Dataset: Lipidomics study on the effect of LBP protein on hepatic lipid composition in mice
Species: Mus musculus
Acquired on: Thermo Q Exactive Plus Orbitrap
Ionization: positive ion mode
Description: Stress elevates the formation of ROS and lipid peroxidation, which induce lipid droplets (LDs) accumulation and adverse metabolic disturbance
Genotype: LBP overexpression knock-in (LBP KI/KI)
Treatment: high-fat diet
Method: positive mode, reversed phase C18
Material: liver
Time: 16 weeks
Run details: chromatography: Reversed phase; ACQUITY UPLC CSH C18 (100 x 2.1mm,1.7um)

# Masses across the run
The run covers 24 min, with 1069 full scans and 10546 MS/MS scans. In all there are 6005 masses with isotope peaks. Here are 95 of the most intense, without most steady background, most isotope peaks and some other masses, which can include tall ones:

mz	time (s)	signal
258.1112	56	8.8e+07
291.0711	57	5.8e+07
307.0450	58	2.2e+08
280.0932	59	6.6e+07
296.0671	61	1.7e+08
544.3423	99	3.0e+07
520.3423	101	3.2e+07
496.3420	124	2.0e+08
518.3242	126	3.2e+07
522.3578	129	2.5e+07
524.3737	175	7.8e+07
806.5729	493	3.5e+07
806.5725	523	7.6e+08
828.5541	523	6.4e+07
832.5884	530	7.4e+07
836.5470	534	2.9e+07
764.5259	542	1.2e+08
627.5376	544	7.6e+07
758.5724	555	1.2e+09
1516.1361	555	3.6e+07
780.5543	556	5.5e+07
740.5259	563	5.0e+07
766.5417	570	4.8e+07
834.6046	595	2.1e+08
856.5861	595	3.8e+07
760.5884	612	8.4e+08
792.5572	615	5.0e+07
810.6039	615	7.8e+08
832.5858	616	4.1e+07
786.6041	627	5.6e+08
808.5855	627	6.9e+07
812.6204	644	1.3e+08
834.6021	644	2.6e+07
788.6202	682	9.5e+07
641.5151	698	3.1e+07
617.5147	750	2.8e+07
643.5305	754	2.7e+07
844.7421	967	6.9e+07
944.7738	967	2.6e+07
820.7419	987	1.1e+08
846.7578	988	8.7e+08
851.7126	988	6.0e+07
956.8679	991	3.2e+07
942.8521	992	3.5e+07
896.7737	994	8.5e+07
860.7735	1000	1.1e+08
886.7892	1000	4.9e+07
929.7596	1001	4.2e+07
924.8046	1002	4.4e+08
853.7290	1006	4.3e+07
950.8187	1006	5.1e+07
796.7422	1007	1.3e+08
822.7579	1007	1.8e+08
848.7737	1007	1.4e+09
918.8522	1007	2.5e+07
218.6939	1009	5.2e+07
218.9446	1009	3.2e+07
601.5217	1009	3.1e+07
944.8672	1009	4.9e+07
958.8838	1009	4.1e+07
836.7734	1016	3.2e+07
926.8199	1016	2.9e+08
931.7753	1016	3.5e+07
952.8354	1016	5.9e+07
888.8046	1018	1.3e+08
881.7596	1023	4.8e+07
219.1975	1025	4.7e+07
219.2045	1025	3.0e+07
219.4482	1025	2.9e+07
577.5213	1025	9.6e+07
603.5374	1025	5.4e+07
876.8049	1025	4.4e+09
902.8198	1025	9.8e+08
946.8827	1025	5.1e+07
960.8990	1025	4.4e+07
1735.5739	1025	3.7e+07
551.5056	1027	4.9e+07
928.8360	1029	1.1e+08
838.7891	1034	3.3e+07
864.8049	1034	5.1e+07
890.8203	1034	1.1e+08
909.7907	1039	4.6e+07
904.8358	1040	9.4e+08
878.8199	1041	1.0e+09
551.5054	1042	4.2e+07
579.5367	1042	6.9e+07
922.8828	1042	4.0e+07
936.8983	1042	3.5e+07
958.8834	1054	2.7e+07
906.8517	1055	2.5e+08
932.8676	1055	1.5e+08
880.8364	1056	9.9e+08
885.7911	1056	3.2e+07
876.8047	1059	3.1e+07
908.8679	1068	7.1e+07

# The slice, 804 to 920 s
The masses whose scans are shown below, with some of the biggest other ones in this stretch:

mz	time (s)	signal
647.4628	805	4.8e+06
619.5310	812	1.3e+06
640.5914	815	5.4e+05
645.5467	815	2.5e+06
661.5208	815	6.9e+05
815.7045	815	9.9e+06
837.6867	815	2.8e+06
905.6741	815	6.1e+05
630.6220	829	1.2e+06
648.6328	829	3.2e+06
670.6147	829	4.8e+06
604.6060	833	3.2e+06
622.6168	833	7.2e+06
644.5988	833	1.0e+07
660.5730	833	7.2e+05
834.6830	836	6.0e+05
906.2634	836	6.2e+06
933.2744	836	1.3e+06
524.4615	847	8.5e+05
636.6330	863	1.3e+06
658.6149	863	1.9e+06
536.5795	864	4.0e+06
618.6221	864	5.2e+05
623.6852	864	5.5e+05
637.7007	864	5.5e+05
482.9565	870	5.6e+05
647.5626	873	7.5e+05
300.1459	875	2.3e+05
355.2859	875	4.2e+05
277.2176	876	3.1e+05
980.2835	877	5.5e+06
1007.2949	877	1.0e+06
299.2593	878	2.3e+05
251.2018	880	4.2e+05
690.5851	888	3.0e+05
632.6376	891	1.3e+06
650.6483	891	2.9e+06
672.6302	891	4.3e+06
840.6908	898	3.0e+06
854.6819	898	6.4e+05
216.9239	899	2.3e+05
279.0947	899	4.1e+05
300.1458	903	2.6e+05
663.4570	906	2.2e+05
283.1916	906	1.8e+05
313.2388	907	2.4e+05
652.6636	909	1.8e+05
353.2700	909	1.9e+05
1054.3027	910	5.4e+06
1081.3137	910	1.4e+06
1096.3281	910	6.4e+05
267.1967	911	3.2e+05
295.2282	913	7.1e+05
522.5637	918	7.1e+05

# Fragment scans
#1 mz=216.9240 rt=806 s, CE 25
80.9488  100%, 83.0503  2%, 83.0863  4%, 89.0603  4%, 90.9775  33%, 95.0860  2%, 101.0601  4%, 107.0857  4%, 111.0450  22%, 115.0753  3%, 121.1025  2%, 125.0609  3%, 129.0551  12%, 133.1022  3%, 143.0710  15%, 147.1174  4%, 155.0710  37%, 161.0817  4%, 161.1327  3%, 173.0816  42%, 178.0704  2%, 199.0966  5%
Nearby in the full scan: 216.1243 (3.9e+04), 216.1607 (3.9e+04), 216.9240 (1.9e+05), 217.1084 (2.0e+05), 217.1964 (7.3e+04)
Probably not a sample metabolite as such: salt cluster ion, C2H2O4ClNa4+. (p = 0.97) The spectrum may be mixed.

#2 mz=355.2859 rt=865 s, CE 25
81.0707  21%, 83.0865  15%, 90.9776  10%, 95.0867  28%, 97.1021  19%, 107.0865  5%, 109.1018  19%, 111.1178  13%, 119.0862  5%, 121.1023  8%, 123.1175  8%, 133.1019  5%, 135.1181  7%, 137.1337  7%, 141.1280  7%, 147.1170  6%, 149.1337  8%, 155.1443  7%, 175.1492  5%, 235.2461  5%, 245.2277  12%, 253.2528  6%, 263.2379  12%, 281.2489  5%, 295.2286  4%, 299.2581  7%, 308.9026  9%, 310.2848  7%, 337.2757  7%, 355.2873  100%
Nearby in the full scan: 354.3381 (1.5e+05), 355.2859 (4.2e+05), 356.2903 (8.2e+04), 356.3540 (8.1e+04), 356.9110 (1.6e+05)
Composition C21H39O4+; not identified further. (p = 1.00).
Annotated peaks: 81.0707: C6H9+ | 83.0865: C6H11+ | 95.0867: C7H11+ | 97.1021: C7H13+ | 107.0865: C8H11+ | 109.1018: C8H13+ | 111.1178: C8H15+ | 119.0862: C9H11+ | 121.1023: C9H13+ | 123.1175: C9H15+ | 133.1019: C10H13+ | 135.1181: C10H15+ | 137.1337: C10H17+ | 141.1280: C9H17O+ | 149.1337: C11H17+ | 155.1443: C10H19O+ | 175.1492: C13H19+ | 245.2277: C18H29+ | 281.2489: C18H33O2+ (C3H6O2 lost) | 295.2286: C18H31O3+ (C3H8O lost) | 337.2757: C21H37O3+ (H2O lost) | 355.2873: precursor

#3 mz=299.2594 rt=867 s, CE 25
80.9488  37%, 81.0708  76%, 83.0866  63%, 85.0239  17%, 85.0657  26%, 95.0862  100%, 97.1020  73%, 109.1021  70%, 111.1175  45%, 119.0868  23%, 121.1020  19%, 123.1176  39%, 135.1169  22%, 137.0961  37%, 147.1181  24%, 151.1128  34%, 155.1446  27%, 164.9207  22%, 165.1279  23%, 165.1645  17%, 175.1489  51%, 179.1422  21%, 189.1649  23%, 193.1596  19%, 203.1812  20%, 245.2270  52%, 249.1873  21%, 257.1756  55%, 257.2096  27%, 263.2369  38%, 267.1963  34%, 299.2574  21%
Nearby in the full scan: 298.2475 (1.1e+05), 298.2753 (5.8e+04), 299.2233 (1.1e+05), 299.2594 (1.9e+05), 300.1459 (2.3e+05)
Composition C18H35O3+; not identified further. (p = 1.00).
Structure candidates for C18H34O3 [M+H]+, most likely first: FA 18:1+1O, CCCCCCCCC1OC1CCCCCCCC(=O)O, p=0.28 | none of these, p=0.72
Annotated peaks: 81.0708: C6H9+ | 83.0866: C6H11+ | 85.0657: C5H9O+ | 95.0862: C7H11+ | 97.1020: C7H13+ | 109.1021: C8H13+ | 111.1175: C8H15+ | 119.0868: C9H11+ | 121.1020: C9H13+ | 123.1176: C9H15+ | 147.1181: C11H15+ | 151.1128: C10H15O+ | 155.1446: C10H19O+ | 165.1645: C12H21+ | 203.1812: C15H23+ | 299.2574: precursor

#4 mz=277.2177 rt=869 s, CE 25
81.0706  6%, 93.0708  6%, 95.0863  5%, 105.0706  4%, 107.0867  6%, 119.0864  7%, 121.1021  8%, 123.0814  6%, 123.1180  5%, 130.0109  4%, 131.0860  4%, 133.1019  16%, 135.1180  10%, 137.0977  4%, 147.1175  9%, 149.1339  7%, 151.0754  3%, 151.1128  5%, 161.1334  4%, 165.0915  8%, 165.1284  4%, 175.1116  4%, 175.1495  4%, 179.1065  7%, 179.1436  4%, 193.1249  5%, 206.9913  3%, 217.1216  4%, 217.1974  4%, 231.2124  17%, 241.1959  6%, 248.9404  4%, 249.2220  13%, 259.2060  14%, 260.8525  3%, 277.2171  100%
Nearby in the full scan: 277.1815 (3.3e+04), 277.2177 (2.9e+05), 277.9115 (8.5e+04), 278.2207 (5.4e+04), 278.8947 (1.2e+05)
Composition C18H29O2+; not identified further. (p = 1.00).
Annotated peaks: 81.0706: C6H9+ | 93.0708: C7H9+ | 95.0863: C7H11+ | 105.0706: C8H9+ | 107.0867: C8H11+ | 119.0864: C9H11+ | 121.1021: C9H13+ | 123.0814: C8H11O+ | 123.1180: C9H15+ | 131.0860: C10H11+ | 133.1019: C10H13+ | 135.1180: C10H15+ | 137.0977: C9H13O+ | 147.1175: C11H15+ | 149.1339: C11H17+ | 151.1128: C10H15O+ | 161.1334: C12H17+ | 165.0915: C10H13O2+ | 165.1284: C11H17O+ | 175.1495: C13H19+ | 179.1436: C12H19O+ (C6H10O lost) | 193.1249: C12H17O2+ (C6H12 lost) | 217.1974: C16H25+ (C2H4O2 lost) | 231.2124: C17H27+ (CH2O2 lost) | 277.2171: precursor

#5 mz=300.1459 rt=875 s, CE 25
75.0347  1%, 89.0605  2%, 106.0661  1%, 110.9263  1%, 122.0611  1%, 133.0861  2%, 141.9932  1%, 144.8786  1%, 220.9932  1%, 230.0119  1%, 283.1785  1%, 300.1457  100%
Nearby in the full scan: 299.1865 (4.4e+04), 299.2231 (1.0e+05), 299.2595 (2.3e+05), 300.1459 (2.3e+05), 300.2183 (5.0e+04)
Ion formula probably C14H22NO6+. This spectrum alone may not be enough to confirm it. The spectrum may be mixed.

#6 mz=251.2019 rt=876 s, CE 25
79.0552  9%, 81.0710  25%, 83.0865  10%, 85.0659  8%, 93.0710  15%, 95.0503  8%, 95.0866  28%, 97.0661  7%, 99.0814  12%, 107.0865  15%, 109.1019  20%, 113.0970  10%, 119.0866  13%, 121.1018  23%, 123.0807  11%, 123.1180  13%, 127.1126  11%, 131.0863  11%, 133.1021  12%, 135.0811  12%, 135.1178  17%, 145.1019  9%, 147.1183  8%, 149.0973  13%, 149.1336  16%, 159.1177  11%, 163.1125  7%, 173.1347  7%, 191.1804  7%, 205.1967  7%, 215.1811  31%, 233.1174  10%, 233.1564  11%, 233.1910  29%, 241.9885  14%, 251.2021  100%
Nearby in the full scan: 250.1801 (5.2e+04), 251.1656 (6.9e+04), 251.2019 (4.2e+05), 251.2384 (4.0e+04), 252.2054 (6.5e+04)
Composition C16H27O2+; not identified further. (p = 1.00).
Annotated peaks: 79.0552: C6H7+ | 81.0710: C6H9+ | 83.0865: C6H11+ | 85.0659: C5H9O+ | 93.0710: C7H9+ | 95.0503: C6H7O+ | 95.0866: C7H11+ | 97.0661: C6H9O+ | 99.0814: C6H11O+ | 107.0865: C8H11+ | 109.1019: C8H13+ | 113.0970: C7H13O+ | 119.0866: C9H11+ | 121.1018: C9H13+ | 123.0807: C8H11O+ | 123.1180: C9H15+ | 127.1126: C8H15O+ | 131.0863: C10H11+ | 133.1021: C10H13+ | 135.0811: C9H11O+ | 135.1178: C10H15+ | 147.1183: C11H15+ | 149.0973: C10H13O+ | 149.1336: C11H17+ | 163.1125: C11H15O+ (C5H12O lost) | 173.1347: C13H17+ | 191.1804: C14H23+ (C2H4O2 lost) | 205.1967: C15H25+ (CH2O2 lost) | 215.1811: C16H23+ (2 H2O lost) | 233.1910: C16H25O+ (H2O lost) | 251.2021: precursor

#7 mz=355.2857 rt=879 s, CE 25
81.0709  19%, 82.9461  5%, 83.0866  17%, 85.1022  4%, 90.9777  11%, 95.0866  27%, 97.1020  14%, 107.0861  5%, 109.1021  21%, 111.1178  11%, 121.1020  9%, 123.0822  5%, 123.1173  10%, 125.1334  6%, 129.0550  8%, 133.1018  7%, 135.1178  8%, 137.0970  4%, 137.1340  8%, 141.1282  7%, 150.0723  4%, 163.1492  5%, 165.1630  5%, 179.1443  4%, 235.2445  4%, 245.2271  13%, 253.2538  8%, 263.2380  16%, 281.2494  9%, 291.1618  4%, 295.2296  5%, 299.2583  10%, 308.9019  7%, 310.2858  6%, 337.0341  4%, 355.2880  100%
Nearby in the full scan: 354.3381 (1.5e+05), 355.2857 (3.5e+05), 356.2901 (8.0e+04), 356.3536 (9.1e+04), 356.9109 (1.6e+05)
Composition C21H39O4+; not identified further. Possibly formed in the source. (p = 1.00).
Annotated peaks: 81.0709: C6H9+ | 83.0866: C6H11+ | 85.1022: C6H13+ | 95.0866: C7H11+ | 97.1020: C7H13+ | 107.0861: C8H11+ | 109.1021: C8H13+ | 111.1178: C8H15+ | 121.1020: C9H13+ | 123.0822: C8H11O+ | 123.1173: C9H15+ | 125.1334: C9H17+ | 129.0550: C6H9O3+ | 133.1018: C10H13+ | 135.1178: C10H15+ | 137.0970: C9H13O+ | 137.1340: C10H17+ | 141.1282: C9H17O+ | 163.1492: C12H19+ | 179.1443: C12H19O+ | 235.2445: C17H31+ | 253.2538: C17H33O+ | 281.2494: C18H33O2+ (C3H6O2 lost) | 295.2296: C18H31O3+ (C3H8O lost) | 355.2880: precursor

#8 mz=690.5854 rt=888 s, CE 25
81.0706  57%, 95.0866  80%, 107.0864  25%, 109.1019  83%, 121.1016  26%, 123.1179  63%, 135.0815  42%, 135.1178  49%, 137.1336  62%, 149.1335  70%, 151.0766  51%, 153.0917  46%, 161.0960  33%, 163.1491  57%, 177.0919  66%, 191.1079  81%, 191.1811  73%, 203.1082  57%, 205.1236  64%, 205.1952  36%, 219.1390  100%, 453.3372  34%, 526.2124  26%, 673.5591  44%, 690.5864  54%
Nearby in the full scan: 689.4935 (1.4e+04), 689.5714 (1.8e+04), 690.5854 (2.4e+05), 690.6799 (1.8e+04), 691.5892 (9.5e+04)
C46H76NO3+ fits the precursor's mass; [M+NH4]+ of C46H72O3. Structure not assigned.
Annotated peaks: 81.0706: C6H9+ | 95.0866: C7H11+ | 107.0864: C8H11+ | 109.1019: C8H13+ | 121.1016: C9H13+ | 123.1179: C9H15+ | 135.0815: C9H11O+ | 135.1178: C10H15+ | 137.1336: C10H17+ | 149.1335: C11H17+ | 151.0766: C9H11O2+ | 153.0917: C9H13O2+ | 163.1491: C12H19+ | 177.0919: C11H13O2+ | 191.1079: C12H15O2+ | 191.1811: C14H23+ | 203.1082: C13H15O2+ | 205.1236: C13H17O2+ | 219.1390: C14H19O2+ | 673.5591: C46H73O3+ (NH3 lost) | 690.5864: precursor

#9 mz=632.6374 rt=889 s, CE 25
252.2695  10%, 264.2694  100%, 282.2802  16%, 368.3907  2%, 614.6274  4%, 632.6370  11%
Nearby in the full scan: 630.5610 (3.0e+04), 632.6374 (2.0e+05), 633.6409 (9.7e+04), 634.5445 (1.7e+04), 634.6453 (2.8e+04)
[M+H-H2O]+ of Cer 18:1;O2/24:0, C42H83NO3 (rule-based lipid annotation).
Annotated peaks: 614.6274: C42H80NO+ (H2O lost) | 632.6370: precursor

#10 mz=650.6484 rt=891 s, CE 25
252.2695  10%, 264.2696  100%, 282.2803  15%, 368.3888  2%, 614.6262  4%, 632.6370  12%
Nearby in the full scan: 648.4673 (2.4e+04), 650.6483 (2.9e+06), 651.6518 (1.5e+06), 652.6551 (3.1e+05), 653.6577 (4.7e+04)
Appears at about the same time as scan 9, and together they fit one molecule, C42H83NO3, as [M+H-H2O]+ there and [M+H]+ here. The fragments point to ceramide: Cer 18:1;O2/24:0, C42H83NO3, [M+H]+.
Annotated peaks: 614.6262: C42H80NO+ (2 H2O lost) | 632.6370: C42H82NO2+ (H2O lost)

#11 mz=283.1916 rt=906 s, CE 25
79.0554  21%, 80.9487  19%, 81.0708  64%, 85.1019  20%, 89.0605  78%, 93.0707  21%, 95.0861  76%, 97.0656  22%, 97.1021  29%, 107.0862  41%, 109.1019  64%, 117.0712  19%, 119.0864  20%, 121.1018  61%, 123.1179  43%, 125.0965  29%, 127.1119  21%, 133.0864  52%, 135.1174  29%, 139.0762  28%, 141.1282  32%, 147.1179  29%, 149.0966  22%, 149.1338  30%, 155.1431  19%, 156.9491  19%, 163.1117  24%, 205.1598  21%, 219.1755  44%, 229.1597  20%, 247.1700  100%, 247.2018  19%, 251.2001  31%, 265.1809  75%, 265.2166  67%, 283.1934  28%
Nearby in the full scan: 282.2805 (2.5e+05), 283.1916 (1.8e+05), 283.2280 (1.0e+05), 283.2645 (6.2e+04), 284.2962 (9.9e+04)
C16H27O4+; most likely C16H26O4 as [M+H]+. No structure assigned. (p = 0.88) The spectrum may be mixed.
Annotated peaks: 79.0554: C6H7+ | 81.0708: C6H9+ | 85.1019: C6H13+ | 93.0707: C7H9+ | 95.0861: C7H11+ | 97.0656: C6H9O+ | 97.1021: C7H13+ | 107.0862: C8H11+ | 109.1019: C8H13+ | 117.0712: C9H9+ | 119.0864: C9H11+ | 121.1018: C9H13+ | 123.1179: C9H15+ | 125.0965: C8H13O+ | 127.1119: C8H15O+ | 135.1174: C10H15+ | 139.0762: C8H11O2+ | 141.1282: C9H17O+ | 147.1179: C11H15+ | 149.0966: C10H13O+ | 149.1338: C11H17+ | 205.1598: C14H21O+ (C2H6O3 lost) | 219.1755: C15H23O+ (CH2O2 + H2O lost) | 229.1597: C16H21O+ (3 H2O lost) | 283.1934: precursor

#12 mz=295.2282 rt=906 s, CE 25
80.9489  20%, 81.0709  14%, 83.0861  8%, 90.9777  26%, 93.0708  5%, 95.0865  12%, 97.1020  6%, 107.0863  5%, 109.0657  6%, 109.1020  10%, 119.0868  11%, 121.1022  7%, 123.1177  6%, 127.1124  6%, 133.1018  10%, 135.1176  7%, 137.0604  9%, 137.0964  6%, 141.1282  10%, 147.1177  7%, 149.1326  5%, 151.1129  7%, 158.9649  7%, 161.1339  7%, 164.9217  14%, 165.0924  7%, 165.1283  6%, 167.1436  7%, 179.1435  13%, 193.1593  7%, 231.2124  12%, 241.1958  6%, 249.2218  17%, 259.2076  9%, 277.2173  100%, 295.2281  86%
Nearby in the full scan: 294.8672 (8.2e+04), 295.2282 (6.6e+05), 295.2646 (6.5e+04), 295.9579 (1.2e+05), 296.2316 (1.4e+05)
Composition C18H31O3+; not identified further.

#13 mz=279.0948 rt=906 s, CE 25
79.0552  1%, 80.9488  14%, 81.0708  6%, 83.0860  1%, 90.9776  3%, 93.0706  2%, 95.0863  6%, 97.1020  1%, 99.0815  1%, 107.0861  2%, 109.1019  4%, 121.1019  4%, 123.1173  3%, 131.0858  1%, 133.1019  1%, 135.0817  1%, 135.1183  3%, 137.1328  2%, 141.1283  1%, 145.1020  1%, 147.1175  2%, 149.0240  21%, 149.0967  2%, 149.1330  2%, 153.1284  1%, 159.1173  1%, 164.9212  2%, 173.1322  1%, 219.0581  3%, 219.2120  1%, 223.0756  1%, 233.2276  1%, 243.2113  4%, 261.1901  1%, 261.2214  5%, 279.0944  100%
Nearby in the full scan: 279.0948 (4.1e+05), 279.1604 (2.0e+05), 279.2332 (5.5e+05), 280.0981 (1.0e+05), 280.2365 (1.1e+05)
Ion formula probably C18H16OP+. This scan alone may not settle the call. The spectrum may be mixed.

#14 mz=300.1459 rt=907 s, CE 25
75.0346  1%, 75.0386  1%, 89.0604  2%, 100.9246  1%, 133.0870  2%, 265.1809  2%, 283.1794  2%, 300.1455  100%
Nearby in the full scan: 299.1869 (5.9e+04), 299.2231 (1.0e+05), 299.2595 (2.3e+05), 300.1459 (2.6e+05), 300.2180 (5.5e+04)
Ion formula probably C14H22NO6+. This spectrum alone may not be enough to confirm it.

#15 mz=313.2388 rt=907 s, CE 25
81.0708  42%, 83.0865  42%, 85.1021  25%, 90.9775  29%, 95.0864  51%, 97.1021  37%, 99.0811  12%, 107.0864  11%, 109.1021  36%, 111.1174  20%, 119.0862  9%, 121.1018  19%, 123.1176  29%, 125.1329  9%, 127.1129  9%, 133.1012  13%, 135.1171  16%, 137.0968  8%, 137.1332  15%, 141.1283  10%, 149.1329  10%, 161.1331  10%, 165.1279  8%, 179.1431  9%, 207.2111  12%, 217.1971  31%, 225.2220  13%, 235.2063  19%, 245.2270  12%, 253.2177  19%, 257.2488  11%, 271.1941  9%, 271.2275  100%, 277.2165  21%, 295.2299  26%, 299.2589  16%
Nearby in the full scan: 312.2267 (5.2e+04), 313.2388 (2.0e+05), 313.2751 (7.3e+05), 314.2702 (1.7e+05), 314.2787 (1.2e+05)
Composition C18H33O4+; not identified further. (p = 0.98) The spectrum may be mixed.
Annotated peaks: 81.0708: C6H9+ | 83.0865: C6H11+ | 85.1021: C6H13+ | 95.0864: C7H11+ | 97.1021: C7H13+ | 99.0811: C6H11O+ | 107.0864: C8H11+ | 109.1021: C8H13+ | 111.1174: C8H15+ | 119.0862: C9H11+ | 121.1018: C9H13+ | 123.1176: C9H15+ | 125.1329: C9H17+ | 127.1129: C8H15O+ | 135.1171: C10H15+ | 137.0968: C9H13O+ | 137.1332: C10H17+ | 141.1283: C9H17O+ | 149.1329: C11H17+ | 161.1331: C12H17+ | 165.1279: C11H17O+ | 217.1971: C16H25+ | 253.2177: C16H29O2+ (C2H4O2 lost) | 257.2488: C16H33O2+ (C2O2 lost) | 295.2299: C18H31O3+ (H2O lost)

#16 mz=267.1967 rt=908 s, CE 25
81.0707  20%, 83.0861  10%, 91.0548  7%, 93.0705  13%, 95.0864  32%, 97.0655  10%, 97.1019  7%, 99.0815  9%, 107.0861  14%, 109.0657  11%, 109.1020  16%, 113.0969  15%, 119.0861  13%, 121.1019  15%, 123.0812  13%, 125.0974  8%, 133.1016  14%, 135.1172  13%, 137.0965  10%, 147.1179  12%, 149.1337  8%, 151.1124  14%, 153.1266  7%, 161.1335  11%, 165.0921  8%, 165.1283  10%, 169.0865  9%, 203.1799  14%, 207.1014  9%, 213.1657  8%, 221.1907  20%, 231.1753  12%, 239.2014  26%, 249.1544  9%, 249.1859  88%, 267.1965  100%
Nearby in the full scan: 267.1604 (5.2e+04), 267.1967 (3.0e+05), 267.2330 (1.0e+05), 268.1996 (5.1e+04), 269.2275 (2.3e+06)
Composition C16H27O3+; not identified further. (p = 1.00).
Annotated peaks: 81.0707: C6H9+ | 83.0861: C6H11+ | 91.0548: C7H7+ | 93.0705: C7H9+ | 95.0864: C7H11+ | 97.0655: C6H9O+ | 97.1019: C7H13+ | 99.0815: C6H11O+ | 107.0861: C8H11+ | 109.0657: C7H9O+ | 109.1020: C8H13+ | 113.0969: C7H13O+ | 119.0861: C9H11+ | 121.1019: C9H13+ | 123.0812: C8H11O+ | 125.0974: C8H13O+ | 133.1016: C10H13+ | 135.1172: C10H15+ | 137.0965: C9H13O+ | 147.1179: C11H15+ | 149.1337: C11H17+ | 151.1124: C10H15O+ | 161.1335: C12H17+ | 165.0921: C10H13O2+ | 165.1283: C11H17O+ | 169.0865: C9H13O3+ (C7H14 lost) | 213.1657: C16H21+ (3 H2O lost) | 231.1753: C16H23O+ (2 H2O lost) | 267.1965: precursor

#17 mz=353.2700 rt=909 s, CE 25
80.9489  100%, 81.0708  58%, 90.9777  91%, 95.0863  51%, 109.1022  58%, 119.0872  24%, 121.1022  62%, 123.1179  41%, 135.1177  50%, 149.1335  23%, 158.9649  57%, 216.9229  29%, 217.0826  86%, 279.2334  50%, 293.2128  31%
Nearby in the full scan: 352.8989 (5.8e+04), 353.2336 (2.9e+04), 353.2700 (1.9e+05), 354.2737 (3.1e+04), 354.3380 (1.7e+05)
Low-mass fragments fit 149.1335 C11H17+, 135.1177 C10H15+, 123.1179 C9H15+, 121.1022 C9H13+, 119.0872 C9H11+, 109.1022 C8H13+, 95.0863 C7H11+, 81.0708 C6H9+.

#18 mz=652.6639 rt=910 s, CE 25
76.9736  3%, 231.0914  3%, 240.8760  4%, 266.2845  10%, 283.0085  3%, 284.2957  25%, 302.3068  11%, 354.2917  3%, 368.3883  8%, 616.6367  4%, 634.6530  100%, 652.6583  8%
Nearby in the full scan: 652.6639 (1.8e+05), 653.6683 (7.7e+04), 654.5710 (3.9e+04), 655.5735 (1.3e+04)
[M+H]+ of Cer 42:0;O2, C42H85NO3; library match, given at the level the spectrum supports.
Annotated peaks: 302.3068: C18H40NO2+ | 634.6530: C42H84NO2+ (H2O lost) | 652.6583: precursor

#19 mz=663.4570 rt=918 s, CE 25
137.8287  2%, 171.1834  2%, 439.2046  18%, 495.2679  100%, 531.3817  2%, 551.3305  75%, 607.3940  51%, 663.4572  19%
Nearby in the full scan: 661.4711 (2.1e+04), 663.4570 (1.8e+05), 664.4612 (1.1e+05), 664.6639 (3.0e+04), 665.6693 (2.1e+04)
[M+H]+ of C42H63O4P; best candidate, uncertain: Tris(2,4-di-tert-butylphenyl)phosphate, CC(C)(C)c1ccc(OP(=O)(Oc2ccc(C(C)(C)C)cc2C(C)(C)C)Oc2ccc(C(C)(C)C)cc2C(C)(C)C)c(C(C)(C)C)c1.

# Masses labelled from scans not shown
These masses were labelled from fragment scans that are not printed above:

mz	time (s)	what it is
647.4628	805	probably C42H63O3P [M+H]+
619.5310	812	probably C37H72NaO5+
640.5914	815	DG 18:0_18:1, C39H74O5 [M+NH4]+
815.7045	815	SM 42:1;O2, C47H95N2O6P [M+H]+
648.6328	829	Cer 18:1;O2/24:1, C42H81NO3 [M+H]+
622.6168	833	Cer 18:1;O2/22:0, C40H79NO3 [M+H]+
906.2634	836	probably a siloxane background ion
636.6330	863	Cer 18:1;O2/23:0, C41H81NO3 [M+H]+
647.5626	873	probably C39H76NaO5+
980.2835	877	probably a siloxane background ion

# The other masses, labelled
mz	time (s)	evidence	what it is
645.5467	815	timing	probably [M+Na]+ of the molecule that gives 640.5914 (DG 18:0_18:1)
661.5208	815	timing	probably [M+K]+ of the molecule that gives 640.5914 (DG 18:0_18:1)
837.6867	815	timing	probably [M+Na]+ of the molecule that gives 815.7045 (SM 42:1;O2)
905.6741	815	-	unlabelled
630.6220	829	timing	probably [M+H-H2O]+ of the molecule that gives 648.6328 (Cer 18:1;O2/24:1)
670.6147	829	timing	probably [M+Na]+ of the molecule that gives 648.6328 (Cer 18:1;O2/24:1)
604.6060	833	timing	probably [M+H-H2O]+ of the molecule that gives 622.6168 (Cer 18:1;O2/22:0)
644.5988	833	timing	probably [M+Na]+ of the molecule that gives 622.6168 (Cer 18:1;O2/22:0)
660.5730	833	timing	probably [M+K]+ of the molecule that gives 622.6168 (Cer 18:1;O2/22:0)
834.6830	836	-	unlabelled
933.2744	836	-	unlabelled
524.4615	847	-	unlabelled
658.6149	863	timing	probably [M+Na]+ of the molecule that gives 636.6330 (Cer 18:1;O2/23:0)
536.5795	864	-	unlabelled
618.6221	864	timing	probably [M+H-H2O]+ of the molecule that gives 636.6330 (Cer 18:1;O2/23:0)
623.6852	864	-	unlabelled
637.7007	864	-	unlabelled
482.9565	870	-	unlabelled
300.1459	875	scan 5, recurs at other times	tentatively C14H22NO6+ (the spectrum may be mixed) (perhaps background, or a peak's tail)
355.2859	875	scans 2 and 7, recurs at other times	C21H39O4+ (perhaps background, or a peak's tail)
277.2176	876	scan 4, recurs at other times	C18H29O2+ (perhaps background, or a peak's tail)
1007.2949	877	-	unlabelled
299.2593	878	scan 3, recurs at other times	C18H35O3+ (perhaps background, or a peak's tail)
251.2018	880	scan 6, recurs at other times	C16H27O2+ (perhaps background, or a peak's tail)
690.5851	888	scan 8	probably C46H72O3 [M+NH4]+
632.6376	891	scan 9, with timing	probably [M+H-H2O]+ of the molecule that gives 650.6483 (Cer 18:1;O2/24:0)
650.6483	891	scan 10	Cer 18:1;O2/24:0, C42H83NO3 [M+H]+
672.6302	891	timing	probably [M+Na]+ of the molecule that gives 650.6483 (Cer 18:1;O2/24:0)
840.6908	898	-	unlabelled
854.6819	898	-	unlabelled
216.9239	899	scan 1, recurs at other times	probably a salt cluster ion (perhaps background, or a peak's tail)
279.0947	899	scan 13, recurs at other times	tentatively C18H16OP+ (the spectrum may be mixed) (perhaps background, or a peak's tail)
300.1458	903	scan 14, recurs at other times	tentatively C14H22NO6+ (perhaps background, or a peak's tail)
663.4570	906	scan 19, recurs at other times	tentatively Tris(2,4-di-tert-butylphenyl)phosphate, C42H63O4P [M+H]+, usually a lab contaminant (perhaps background, or a peak's tail)
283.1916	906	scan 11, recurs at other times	probably C16H26O4 [M+H]+ (the spectrum may be mixed) (perhaps background, or a peak's tail)
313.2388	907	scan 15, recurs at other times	C18H33O4+ (the spectrum may be mixed) (perhaps background, or a peak's tail)
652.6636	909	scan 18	putatively Cer 42:0;O2, C42H85NO3 [M+H]+
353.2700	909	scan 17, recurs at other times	unlabelled (perhaps background, or a peak's tail)
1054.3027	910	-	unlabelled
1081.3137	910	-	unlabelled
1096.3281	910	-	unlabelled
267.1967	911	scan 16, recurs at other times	C16H27O3+ (perhaps background, or a peak's tail)
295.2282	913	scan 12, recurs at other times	probably C18H31O3+ (perhaps background, or a peak's tail)
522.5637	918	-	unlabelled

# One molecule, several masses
- At 815 s, 2 masses probably come from one molecule, SM 42:1;O2 (C47H95N2O6P): 815.7045 [M+H]+ and 837.6867 [M+Na]+.
- At 815 s, 3 masses probably come from one molecule, DG 18:0_18:1 (C39H74O5): 640.5914 [M+NH4]+, 645.5467 [M+Na]+ and 661.5208 [M+K]+.
- At 829 s, 3 masses probably come from one molecule, Cer 18:1;O2/24:1 (C42H81NO3): 648.6328 [M+H]+, 670.6147 [M+Na]+ and 630.6220 [M+H-H2O]+.
- At 833 s, 4 masses probably come from one molecule, Cer 18:1;O2/22:0 (C40H79NO3): 622.6168 [M+H]+, 644.5988 [M+Na]+, 660.5730 [M+K]+ and 604.6060 [M+H-H2O]+.
- At 863 s, 3 masses probably come from one molecule, Cer 18:1;O2/23:0 (C41H81NO3): 636.6330 [M+H]+, 658.6149 [M+Na]+ and 618.6221 [M+H-H2O]+.
- At 891 s, 3 masses probably come from one molecule, Cer 18:1;O2/24:0 (C42H83NO3): 650.6483 [M+H]+, 672.6302 [M+Na]+ and 632.6376 [M+H-H2O]+.